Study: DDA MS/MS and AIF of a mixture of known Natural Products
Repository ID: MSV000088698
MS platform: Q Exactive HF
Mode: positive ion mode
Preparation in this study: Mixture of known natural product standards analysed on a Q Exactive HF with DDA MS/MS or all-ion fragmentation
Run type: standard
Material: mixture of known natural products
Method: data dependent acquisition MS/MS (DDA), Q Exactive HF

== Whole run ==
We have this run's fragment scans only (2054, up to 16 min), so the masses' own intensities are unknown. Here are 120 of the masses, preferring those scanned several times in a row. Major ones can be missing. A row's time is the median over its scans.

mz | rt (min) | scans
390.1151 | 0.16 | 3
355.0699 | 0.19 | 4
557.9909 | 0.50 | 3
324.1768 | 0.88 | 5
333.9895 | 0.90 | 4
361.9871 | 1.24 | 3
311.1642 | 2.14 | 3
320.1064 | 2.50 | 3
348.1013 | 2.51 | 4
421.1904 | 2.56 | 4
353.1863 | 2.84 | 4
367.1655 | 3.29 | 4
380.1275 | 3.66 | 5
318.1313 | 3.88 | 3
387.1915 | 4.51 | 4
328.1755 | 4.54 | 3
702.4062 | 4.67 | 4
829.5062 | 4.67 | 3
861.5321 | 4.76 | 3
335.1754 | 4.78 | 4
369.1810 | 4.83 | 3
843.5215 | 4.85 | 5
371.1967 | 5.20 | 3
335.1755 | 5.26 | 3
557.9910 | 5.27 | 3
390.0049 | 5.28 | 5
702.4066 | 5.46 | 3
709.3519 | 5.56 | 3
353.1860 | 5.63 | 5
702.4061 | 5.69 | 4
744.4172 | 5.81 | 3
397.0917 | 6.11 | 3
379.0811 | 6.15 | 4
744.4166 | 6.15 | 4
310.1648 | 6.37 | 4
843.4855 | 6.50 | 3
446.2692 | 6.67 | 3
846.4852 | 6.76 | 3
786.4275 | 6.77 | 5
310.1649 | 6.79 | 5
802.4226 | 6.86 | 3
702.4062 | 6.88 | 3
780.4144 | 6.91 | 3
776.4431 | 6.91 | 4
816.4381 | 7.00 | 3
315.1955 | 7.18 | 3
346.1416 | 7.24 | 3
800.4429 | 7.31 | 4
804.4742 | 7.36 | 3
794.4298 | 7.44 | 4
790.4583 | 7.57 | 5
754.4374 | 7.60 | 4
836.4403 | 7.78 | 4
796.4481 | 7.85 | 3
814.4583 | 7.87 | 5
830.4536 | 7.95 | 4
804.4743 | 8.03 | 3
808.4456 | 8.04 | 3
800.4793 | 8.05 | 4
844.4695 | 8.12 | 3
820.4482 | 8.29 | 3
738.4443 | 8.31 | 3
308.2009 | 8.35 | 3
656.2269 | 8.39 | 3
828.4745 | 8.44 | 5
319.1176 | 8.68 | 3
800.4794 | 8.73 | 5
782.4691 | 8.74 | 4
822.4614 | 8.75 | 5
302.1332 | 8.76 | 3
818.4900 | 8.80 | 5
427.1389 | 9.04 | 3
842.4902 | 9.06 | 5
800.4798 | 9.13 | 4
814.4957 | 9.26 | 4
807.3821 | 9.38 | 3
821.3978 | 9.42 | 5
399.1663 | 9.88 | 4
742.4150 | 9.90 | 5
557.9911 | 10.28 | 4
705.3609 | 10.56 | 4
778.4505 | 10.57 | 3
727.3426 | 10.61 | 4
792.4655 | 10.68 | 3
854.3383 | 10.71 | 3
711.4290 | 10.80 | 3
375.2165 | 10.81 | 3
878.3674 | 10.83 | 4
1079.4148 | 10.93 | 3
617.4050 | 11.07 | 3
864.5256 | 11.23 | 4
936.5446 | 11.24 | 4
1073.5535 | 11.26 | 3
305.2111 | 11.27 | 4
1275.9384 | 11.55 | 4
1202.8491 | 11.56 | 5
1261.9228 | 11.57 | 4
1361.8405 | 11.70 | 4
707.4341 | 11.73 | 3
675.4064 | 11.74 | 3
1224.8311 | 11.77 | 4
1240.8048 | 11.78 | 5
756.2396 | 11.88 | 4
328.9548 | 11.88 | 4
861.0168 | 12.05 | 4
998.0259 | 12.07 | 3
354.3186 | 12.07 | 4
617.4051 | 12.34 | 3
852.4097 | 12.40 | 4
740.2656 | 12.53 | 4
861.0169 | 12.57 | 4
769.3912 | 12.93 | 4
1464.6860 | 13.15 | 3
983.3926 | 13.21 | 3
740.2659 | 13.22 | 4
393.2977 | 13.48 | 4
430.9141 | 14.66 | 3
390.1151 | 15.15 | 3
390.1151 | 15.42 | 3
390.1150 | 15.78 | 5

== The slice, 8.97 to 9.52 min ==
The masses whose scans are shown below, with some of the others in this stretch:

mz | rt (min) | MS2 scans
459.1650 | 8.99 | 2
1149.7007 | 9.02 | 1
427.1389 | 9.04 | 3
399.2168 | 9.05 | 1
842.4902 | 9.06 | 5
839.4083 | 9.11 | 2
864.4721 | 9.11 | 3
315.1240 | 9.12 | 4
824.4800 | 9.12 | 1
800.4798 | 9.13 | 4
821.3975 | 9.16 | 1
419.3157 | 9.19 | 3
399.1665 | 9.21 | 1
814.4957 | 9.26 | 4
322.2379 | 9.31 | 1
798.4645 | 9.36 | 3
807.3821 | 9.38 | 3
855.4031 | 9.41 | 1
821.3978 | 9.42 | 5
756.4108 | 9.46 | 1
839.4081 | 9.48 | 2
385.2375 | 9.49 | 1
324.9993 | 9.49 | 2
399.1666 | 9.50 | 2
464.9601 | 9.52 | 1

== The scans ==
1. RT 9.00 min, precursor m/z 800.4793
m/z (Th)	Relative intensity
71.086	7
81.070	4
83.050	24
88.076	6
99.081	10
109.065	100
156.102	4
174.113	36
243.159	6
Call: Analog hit: Turimycin H-5 | COC1C(O)CC(=O)OC(C)CC=CC=CC(O)C(C)CC(CC=O)C1OC1OC(C)C(OC2CC(C)(O)C(OC(=O)CC(C)C)C(C)O2)C(N(C)C)C1O | [M+H]+ | delta +14.0157 | +CH2. So [M+H]+ of C41H69NO14. Reads as one more CH2 (methylated form or homolog).

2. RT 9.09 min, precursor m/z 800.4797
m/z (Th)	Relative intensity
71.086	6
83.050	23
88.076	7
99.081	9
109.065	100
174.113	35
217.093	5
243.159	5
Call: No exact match. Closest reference: Turimycin H-5, COC1C(O)CC(=O)OC(C)CC=CC=CC(O)C(C)CC(CC=O)C1OC1OC(C)C(OC2CC(C)(O)C(OC(=O)CC(C)C)C(C)O2)C(N(C)C)C1O ([M+H]+ 786.4634), shifted by +14.0157 (+CH2). Ion C41H70NO14+, neutral C41H69NO14. Most simply one more CH2 (methylated form or homolog), position undetermined.

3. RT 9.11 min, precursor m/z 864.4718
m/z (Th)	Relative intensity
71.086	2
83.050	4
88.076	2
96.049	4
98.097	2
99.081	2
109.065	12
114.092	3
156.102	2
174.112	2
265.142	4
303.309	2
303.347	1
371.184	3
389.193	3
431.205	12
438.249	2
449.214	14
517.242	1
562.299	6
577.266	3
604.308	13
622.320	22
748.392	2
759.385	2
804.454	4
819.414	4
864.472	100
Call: Losses from the precursor: C2H7N to 819.414. Ion C43H71NNaO15+, likely [M+Na]+ of C43H71NO15; structure open. Confidence 0.99.
Possible structures for C43H71NO15 [M+Na]+ (probability):
COC1C(OC(C)=O)CC(=O)OC(C)CC=CC=CC(O)C(C)CC(CC=O)C1OC1OC(C)C(OC2CC(C)(O)C(OC(=O)CCC(C)C)C(C)O2)C(N(C)C)C1O: 0.14
CCCCCC(=O)OC1C(C)OC(OC2C(C)OC(OC3C(CC=O)CC(C)C(O)C=CC=CCC(C)OC(=O)CC(OC(C)=O)C3OC)C(O)C2N(C)C)CC1(C)O: 0.13
COC1C(OC(C)=O)CC(=O)OC(C)CC=CC=CC(O)C(C)CC(CC=O)C1OC1OC(C)C(OC2CC(C)(OC)C(OC(=O)CC(C)C)C(C)O2)C(N(C)C)C1O: 0.10
other: 0.63

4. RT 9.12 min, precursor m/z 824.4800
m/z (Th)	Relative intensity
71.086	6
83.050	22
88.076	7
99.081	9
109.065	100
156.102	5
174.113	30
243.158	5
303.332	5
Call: Comes out with scan 3, and together they fit one molecule, C43H71NO15, as [M+Na]+ there and [M+H-H2O]+ here. So this ion is probably C43H70NO14+.

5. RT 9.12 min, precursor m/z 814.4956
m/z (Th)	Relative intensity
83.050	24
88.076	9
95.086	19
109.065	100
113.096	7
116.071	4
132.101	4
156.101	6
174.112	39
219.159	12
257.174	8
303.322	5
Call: Level 3: related to the [M+H]+ ion of Turimycin H-5, COC1C(O)CC(=O)OC(C)CC=CC=CC(O)C(C)CC(CC=O)C1OC1OC(C)C(OC2CC(C)(O)C(OC(=O)CC(C)C)C(C)O2)C(N(C)C)C1O, with +C2H4 (+28.0313 Da). So [M+H]+ of C42H71NO14. The link is tentative.

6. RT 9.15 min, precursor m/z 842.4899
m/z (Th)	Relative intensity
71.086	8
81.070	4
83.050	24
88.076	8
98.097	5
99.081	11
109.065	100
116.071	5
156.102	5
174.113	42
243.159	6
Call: Appears at about the same time as scan 3, and together they fit one molecule, C43H71NO15, as [M+Na]+ there and [M+H]+ here. Tentatively CCCCCC(=O)OC1C(C)OC(OC2C(C)OC(OC3C(CC=O)CC(C)C(O)C=CC=CCC(C)OC(=O)CC(OC(C)=O)C3OC)C(O)C2N(C)C)CC1(C)O or a related isomer (C43H71NO15, [M+H]+). Confidence 0.53.
Possible structures for C43H71NO15 [M+H]+ (probability):
CCCCCC(=O)OC1C(C)OC(OC2C(C)OC(OC3C(CC=O)CC(C)C(O)C=CC=CCC(C)OC(=O)CC(OC(C)=O)C3OC)C(O)C2N(C)C)CC1(C)O: 0.16
COC1C(OC(C)=O)CC(=O)OC(C)CC=CC=CC(O)C(C)CC(CC=O)C1OC1OC(C)C(OC2CC(C)(O)C(OC(=O)CCC(C)C)C(C)O2)C(N(C)C)C1O: 0.10
CCC(=O)OC1CC(=O)OC(C)CC=CC=CC(O)C(C)CC(CC=O)C(OC2OC(C)C(OC3CC(C)(O)C(OC(=O)CC(C)C)C(C)O3)C(N(C)C)C2O)C1OC: 0.03
other: 0.71

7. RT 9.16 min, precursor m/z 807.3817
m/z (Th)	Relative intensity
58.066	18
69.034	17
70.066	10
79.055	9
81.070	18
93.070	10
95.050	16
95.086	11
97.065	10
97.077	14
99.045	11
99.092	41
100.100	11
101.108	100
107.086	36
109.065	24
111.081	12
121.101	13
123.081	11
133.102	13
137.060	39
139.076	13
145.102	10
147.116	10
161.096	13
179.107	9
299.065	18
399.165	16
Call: Fragment formulas: 101.108 C5H13N2+, 99.092 C5H11N2+. Composition C42H55N4O12+; not identified further. Confidence 0.92.

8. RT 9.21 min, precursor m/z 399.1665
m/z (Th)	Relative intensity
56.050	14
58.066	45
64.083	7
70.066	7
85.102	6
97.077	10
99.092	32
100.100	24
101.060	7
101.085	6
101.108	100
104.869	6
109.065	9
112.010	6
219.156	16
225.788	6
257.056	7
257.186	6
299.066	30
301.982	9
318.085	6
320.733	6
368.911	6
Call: Fragments with one fitting formula: 109.065 C7H9O+, 101.108 C5H13N2+, 101.060 C5H9O2+, 99.092 C5H11N2+, 70.066 C4H8N+. Formula: undetermined. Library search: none.

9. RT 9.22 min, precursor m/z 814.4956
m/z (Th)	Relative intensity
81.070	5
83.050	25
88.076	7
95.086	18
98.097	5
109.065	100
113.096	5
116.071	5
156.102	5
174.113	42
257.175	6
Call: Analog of Turimycin H-5 (COC1C(O)CC(=O)OC(C)CC=CC=CC(O)C(C)CC(CC=O)C1OC1OC(C)C(OC2CC(C)(O)C(OC(=O)CC(C)C)C(C)O2)C(N(C)C)C1O); mass difference +28.0313, +C2H4. Formula C42H71NO14, [M+H]+. The link is tentative.

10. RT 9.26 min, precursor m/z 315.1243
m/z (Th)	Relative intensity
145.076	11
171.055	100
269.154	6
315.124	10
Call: Ion C19H15N4O+, likely [M+H]+ of C19H14N4O; structure open. Confidence 0.89.
Possible structures for C19H14N4O [M+H]+ (probability):
1,3-di(quinolin-6-yl)urea, O=C(Nc1ccc2ncccc2c1)Nc1ccc2ncccc2c1: 0.27
1,3-di(quinolin-8-yl)urea, O=C(Nc1cccc2cccnc12)Nc1cccc2cccnc12: 0.07
1,3-di(isoquinolin-5-yl)urea, O=C(Nc1cccc2cnccc12)Nc1cccc2cnccc12: 0.04
1,3-di(quinolin-5-yl)urea, O=C(Nc1cccc2ncccc12)Nc1cccc2ncccc12: 0.03
other: 0.59

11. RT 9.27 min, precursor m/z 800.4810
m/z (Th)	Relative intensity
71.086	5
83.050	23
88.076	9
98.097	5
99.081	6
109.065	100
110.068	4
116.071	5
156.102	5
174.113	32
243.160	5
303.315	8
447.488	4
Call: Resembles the [M+H]+ spectrum of Turimycin H-5 (COC1C(O)CC(=O)OC(C)CC=CC=CC(O)C(C)CC(CC=O)C1OC1OC(C)C(OC2CC(C)(O)C(OC(=O)CC(C)C)C(C)O2)C(N(C)C)C1O, m/z 786.4634); the precursor differs by +CH2. Likely C41H69NO14, observed as [M+H]+. Likely change: one more CH2 (methylated form or homolog). Treat the relationship as a lead only.

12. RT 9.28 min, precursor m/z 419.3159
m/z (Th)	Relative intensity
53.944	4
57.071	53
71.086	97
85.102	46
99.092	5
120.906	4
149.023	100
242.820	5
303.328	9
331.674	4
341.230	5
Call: Ion C26H43O4+, likely [M+H]+ of C26H42O4; structure open. Confidence 0.97.

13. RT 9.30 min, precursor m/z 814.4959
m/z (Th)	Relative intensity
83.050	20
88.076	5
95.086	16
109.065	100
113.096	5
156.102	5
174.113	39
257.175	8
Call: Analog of Turimycin H-5 (COC1C(O)CC(=O)OC(C)CC=CC=CC(O)C(C)CC(CC=O)C1OC1OC(C)C(OC2CC(C)(O)C(OC(=O)CC(C)C)C(C)O2)C(N(C)C)C1O); mass difference +28.0313, +C2H4. Ion C42H72NO14+, neutral C42H71NO14.

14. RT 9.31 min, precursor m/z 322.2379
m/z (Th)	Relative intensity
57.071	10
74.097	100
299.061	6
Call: Peaks explained: 74.097 C4H12N+, 57.071 C4H9+. Composition C19H32NO3+; not identified further. Confidence 0.95.

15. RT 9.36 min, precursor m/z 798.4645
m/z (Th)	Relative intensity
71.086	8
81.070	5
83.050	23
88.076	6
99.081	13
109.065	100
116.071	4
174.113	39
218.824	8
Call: Assigned ions: 174.113 C8H16NO3+, 109.065 C7H9O+, 83.050 C5H7O+. Tentatively CCC(=O)OC1CC(=O)OC(C)CC=CC=CC(O)C(C)CC(CC=O)C(OC2OC(C)C(OC3CC(C)(O)C(OC(=O)CC)C(C)O3)C(N(C)C)C2O)C1C or a related isomer (C41H67NO14, [M+H]+). Confidence 0.53.

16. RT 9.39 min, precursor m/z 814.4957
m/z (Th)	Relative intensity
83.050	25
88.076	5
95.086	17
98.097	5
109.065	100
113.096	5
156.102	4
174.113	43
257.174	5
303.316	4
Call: Fragments: 174.113 C8H16NO3+, 109.065 C7H9O+, 83.050 C5H7O+. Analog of Turimycin H-5 (COC1C(O)CC(=O)OC(C)CC=CC=CC(O)C(C)CC(CC=O)C1OC1OC(C)C(OC2CC(C)(O)C(OC(=O)CC(C)C)C(C)O2)C(N(C)C)C1O); mass difference +28.0313, +C2H4. Likely C42H71NO14, observed as [M+H]+. The scaffold is a hypothesis.

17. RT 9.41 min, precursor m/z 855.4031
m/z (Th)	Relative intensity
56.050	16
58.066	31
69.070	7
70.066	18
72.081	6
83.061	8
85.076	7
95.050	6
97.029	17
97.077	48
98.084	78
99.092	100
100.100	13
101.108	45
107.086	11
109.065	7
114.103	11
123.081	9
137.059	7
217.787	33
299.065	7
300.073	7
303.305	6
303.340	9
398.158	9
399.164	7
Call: Fragments with one fitting formula: 114.103 C5H12N3+, 101.108 C5H13N2+, 99.092 C5H11N2+, 97.077 C5H9N2+, 97.029 C5H5O2+. Formula: undetermined. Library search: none.

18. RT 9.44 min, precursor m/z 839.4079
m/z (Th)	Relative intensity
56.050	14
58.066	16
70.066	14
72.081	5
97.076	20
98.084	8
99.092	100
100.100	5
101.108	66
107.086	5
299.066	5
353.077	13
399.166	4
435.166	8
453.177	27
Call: Assigned product ions: 101.108 C5H13N2+, 99.092 C5H11N2+, 97.076 C5H9N2+, 70.066 C4H8N+, 58.066 C3H8N+, 56.050 C3H6N+. Ion C43H59N4O13+, likely [M+H]+ of C43H58N4O13; structure open. Confidence 0.92.
Possible structures for C43H58N4O13 [M+H]+ (probability):
COC1C=COC2(C)Oc3c(C)c(O)c4c(O)c(c(C=NN5CCN(C)CC5)c(O)c4c3C2=O)NC(=O)C(C)=CC=CC(C)(O)C(O)C(C)C(O)C(C)C(OC(C)=O)C1C: 0.09
COC1C=COC2(C)Oc3c(C)c(O)c4c(O)c(c(C=NN5CCN(C)CC5)c(O)c4c3C2=O)NC(=O)C2(C)OC2C=CC(C)C(O)C(C)C(O)C(C)C(OC(C)=O)C1C: 0.07
COC1C=COC2(C)Oc3c(C)c(O)c4c(O)c(c(C=NN5CCN(C)CC5)c(O)c4c3C2=O)NC(=O)C(C)=CC2OC2C(C)C(O)C(C)C(O)C(C)C(OC(C)=O)C1C: 0.06
COC1C=COC2(C)Oc3c(C)c(O)c4c(O)c(c(C=NN5CCN(C)CC5)c(O)c4c3C2=O)NC(=O)C(C)=CC=CC(CO)C(O)C(C)C(O)C(C)C(OC(C)=O)C1C: 0.05
COC1C=COC2(C)Oc3c(C)c(O)c4c(O)c(c(C=NN5CCN(C)CC5)c(O)c4c3C2=O)NC(=O)C(C)=CC=CC(C)C(O)C(C)C(O)C(C)C(OC(C)=O)C1(C)O: 0.05
other: 0.68

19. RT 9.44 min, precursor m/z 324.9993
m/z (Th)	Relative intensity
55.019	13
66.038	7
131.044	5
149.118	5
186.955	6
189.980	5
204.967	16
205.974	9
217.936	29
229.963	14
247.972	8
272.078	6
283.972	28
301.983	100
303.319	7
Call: Likely inorganic or metal-containing ion. Confidence 0.80.

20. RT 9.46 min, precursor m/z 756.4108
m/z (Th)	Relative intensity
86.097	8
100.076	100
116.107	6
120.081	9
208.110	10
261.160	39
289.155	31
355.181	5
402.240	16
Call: Ion C40H59ClN5O7+, likely [M+H]+ of C40H58ClN5O7; structure open. Confidence 0.94.
Possible structures for C40H58ClN5O7 [M+H]+ (probability):
CC(C)CC(NC(=O)C(CCc1ccccc1)NC(=O)CN1CCOCC1)C(=O)NC(Cc1ccccc1)C(=O)NC(CC(C)C)C(=O)C(C)(Cl)CO: 0.48
CC(C)CC(NC(=O)C(CCc1ccccc1)NC(=O)CN1CCOCC1)C(=O)NC(Cc1ccccc1)C(=O)NC(CC(C)C)C(=O)C(C)(O)CCl: 0.31
other: 0.21

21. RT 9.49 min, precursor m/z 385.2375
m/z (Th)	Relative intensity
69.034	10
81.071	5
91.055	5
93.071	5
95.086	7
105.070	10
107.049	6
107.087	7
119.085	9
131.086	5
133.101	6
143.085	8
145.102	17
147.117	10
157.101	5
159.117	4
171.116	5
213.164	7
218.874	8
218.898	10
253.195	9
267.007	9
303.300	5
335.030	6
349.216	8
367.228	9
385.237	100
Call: Losses from the precursor: H2O to 367.228, 2 H2O to 349.216, C5H8O4 to 253.195. Ion C24H33O4+, likely [M+H]+ of C24H32O4; structure open. Confidence 0.84. Class: Steroids and steroid derivatives.
Possible structures for C24H32O4 [M+H]+ (probability):
Resibufogenin, CC12CCC(O)CC1CCC1C2CCC2(C)C(c3ccc(=O)oc3)CC3OC312: 0.07
Scillarenin, CC12CCC(O)C=C1CCC1C2CCC2(C)C(c3ccc(=O)oc3)CCC12O: 0.05
CC12C=CC(O)CC1CCC1C2CCC2(C)C1CC(O)C2c1ccc(=O)oc1 (in silico): 0.04
other: 0.84

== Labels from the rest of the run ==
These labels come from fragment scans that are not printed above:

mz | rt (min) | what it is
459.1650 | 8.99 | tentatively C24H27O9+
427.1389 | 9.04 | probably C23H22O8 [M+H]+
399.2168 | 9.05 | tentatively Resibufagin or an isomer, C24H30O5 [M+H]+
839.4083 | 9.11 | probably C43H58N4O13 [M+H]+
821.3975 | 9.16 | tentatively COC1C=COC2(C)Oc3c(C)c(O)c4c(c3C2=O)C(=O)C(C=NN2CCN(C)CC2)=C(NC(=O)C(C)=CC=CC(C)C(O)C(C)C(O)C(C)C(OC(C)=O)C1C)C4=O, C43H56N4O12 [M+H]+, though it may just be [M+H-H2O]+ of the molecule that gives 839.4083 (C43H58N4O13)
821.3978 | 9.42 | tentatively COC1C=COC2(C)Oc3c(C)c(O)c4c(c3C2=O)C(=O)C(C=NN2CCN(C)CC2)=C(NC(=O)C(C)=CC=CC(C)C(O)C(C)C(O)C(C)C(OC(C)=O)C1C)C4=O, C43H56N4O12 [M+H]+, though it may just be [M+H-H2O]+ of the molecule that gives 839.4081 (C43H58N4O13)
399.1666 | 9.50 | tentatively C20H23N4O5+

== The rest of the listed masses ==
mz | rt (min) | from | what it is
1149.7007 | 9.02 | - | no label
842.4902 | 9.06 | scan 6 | tentatively CCCCCC(=O)OC1C(C)OC(OC2C(C)OC(OC3C(CC=O)CC(C)C(O)C=CC=CCC(C)OC(=O)CC(OC(C)=O)C3OC)C(O)C2N(C)C)CC1(C)O or an isomer, C43H71NO15 [M+H]+
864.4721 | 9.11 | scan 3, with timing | probably [M+Na]+ of the molecule that gives 842.4902 (C43H71NO15)
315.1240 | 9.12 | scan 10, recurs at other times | probably C19H14N4O [M+H]+ (perhaps background, or a peak's tail)
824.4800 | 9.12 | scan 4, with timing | probably [M+H-H2O]+ of the molecule that gives 842.4902 (C43H71NO15)
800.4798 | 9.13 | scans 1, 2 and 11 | probably C41H69NO14 [M+H]+
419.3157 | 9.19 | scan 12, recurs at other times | probably C26H42O4 [M+H]+ (perhaps background, or a peak's tail)
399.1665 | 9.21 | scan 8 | no label
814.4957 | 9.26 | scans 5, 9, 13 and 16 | probably C42H71NO14 [M+H]+
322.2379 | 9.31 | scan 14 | C19H32NO3+
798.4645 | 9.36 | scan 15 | tentatively CCC(=O)OC1CC(=O)OC(C)CC=CC=CC(O)C(C)CC(CC=O)C(OC2OC(C)C(OC3CC(C)(O)C(OC(=O)CC)C(C)O3)C(N(C)C)C2O)C1C or an isomer, C41H67NO14 [M+H]+
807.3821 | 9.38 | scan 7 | C42H55N4O12+
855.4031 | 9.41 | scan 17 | no label
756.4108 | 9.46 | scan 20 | probably C40H58ClN5O7 [M+H]+
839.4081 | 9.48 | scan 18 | probably C43H58N4O13 [M+H]+
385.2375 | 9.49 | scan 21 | probably C24H32O4 [M+H]+
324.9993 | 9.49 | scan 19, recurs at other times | probably an inorganic or metal-containing ion (perhaps background, or a peak's tail)
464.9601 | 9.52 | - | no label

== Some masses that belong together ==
- At 9.06 min, 3 masses probably come from one molecule, tentatively CCCCCC(=O)OC1C(C)OC(OC2C(C)OC(OC3C(CC=O)CC(C)C(O)C=CC=CCC(C)OC(=O)CC(OC(C)=O)C3OC)C(O)C2N(C)C)CC1(C)O or an isomer (C43H71NO15): 842.4902 [M+H]+, 864.4721 [M+Na]+ and 824.4800 [M+H-H2O]+.